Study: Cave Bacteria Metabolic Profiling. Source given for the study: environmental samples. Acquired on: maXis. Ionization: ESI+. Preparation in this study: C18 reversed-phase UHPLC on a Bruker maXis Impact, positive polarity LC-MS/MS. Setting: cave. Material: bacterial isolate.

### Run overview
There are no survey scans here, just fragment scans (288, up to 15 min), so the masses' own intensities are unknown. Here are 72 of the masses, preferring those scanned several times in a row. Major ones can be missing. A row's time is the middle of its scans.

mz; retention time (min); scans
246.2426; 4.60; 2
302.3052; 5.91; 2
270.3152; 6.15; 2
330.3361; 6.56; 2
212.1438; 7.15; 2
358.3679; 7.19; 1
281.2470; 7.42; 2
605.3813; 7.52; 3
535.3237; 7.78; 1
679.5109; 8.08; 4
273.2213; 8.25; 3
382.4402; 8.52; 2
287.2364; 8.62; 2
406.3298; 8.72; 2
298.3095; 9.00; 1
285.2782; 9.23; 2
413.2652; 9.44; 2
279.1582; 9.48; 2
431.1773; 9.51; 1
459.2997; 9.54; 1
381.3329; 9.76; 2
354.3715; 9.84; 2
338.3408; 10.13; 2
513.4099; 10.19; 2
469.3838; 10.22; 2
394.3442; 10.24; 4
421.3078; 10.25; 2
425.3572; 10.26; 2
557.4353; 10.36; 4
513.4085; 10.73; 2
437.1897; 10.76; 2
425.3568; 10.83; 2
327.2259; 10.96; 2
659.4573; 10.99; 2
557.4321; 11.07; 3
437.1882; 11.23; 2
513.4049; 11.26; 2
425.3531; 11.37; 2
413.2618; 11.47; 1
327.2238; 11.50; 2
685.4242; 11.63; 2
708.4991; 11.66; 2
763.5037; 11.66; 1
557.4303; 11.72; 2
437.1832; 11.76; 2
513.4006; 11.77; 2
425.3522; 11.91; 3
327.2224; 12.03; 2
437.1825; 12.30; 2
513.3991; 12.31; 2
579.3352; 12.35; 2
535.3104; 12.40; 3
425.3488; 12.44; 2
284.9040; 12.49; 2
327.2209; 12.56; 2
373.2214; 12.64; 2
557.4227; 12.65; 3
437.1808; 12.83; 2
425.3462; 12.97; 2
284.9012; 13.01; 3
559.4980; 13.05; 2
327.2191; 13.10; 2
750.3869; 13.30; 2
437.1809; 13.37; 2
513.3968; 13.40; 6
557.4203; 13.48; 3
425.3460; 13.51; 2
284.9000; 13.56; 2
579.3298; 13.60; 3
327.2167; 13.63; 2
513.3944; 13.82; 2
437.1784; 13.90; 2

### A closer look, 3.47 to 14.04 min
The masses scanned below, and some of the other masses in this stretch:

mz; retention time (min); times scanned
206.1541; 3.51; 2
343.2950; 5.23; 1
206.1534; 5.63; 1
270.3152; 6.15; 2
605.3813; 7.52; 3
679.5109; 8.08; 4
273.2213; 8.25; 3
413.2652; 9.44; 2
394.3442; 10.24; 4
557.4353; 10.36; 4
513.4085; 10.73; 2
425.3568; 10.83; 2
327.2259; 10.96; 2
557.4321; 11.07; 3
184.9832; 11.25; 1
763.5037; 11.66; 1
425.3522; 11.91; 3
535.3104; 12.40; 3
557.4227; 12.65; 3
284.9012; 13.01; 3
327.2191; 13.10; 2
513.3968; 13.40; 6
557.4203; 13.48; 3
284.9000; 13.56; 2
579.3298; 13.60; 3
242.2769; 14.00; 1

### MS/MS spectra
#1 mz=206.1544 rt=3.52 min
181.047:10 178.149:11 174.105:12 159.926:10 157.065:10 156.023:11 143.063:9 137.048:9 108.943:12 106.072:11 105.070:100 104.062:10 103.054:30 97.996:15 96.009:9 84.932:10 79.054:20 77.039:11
Tentative composition C13H20NO+.
Peak formulas, by exact mass: 105.070 C8H9+; 103.054 C8H7+; 79.054 C6H7+; 77.039 C6H5+

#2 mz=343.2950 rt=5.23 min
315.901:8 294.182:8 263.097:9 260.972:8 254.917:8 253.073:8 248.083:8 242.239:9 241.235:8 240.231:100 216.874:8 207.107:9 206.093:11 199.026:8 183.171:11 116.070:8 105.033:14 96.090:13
Tentative composition C19H39N2O3+.
Peak formulas, by exact mass: 240.231 C15H30NO+; 116.070 C5H10NO2+; 105.033 C7H5O+

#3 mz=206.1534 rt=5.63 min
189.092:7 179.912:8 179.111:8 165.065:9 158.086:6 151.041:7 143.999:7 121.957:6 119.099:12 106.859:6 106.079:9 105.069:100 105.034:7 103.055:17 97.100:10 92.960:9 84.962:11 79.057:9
Tentative composition C13H20NO+.
Peak formulas, by exact mass: 105.069 C8H9+; 105.034 C7H5O+; 103.055 C8H7+; 97.100 C7H13+

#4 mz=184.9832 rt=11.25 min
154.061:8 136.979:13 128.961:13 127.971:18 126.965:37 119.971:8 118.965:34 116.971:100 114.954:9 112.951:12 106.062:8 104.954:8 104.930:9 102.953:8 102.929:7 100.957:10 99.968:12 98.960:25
Reads as inorganic or metal-containing ion.

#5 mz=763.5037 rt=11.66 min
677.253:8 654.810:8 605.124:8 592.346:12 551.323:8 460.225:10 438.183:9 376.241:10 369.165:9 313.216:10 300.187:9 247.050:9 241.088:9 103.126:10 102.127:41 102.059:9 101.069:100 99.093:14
Low-mass fragments fit 102.127 C6H16N+, 101.069 C4H9N2O+, 99.093 C5H11N2+.

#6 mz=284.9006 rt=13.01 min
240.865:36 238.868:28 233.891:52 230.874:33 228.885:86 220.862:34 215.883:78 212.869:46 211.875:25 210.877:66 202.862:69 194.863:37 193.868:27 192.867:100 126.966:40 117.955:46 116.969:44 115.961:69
Reads as inorganic or metal-containing ion.

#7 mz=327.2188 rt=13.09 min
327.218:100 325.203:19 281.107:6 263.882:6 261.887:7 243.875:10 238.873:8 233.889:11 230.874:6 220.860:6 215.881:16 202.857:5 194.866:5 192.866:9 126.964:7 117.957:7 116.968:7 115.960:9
No annotation.

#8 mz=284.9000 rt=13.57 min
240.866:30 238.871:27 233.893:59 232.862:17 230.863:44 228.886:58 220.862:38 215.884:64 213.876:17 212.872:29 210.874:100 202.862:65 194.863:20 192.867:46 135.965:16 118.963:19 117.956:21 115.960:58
Reads as inorganic or metal-containing ion.

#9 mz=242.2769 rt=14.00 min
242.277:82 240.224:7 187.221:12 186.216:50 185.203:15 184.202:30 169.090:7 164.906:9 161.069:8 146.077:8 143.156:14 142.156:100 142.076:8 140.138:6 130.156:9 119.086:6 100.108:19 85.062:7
Losses from the precursor: C4H8 to 186.216.

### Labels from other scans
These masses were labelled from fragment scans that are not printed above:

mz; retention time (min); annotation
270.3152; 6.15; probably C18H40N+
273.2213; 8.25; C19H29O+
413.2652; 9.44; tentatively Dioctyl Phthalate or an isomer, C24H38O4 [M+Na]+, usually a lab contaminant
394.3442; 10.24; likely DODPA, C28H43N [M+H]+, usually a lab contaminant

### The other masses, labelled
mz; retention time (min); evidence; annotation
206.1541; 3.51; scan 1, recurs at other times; tentatively C13H20NO+ (perhaps background, or a peak's tail)
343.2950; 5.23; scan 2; tentatively C19H39N2O3+
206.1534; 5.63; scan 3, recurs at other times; tentatively C13H20NO+ (perhaps background, or a peak's tail)
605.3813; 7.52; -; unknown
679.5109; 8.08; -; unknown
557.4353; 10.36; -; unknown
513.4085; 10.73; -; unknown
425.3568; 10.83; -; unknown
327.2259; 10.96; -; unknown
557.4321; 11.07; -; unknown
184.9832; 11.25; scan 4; probably an inorganic or metal-containing ion
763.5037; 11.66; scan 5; unknown
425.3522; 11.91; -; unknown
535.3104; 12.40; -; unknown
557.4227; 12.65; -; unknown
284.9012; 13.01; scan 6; probably an inorganic or metal-containing ion
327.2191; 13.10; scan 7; unknown
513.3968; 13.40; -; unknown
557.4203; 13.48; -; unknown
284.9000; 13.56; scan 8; probably an inorganic or metal-containing ion
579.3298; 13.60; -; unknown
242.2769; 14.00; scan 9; unknown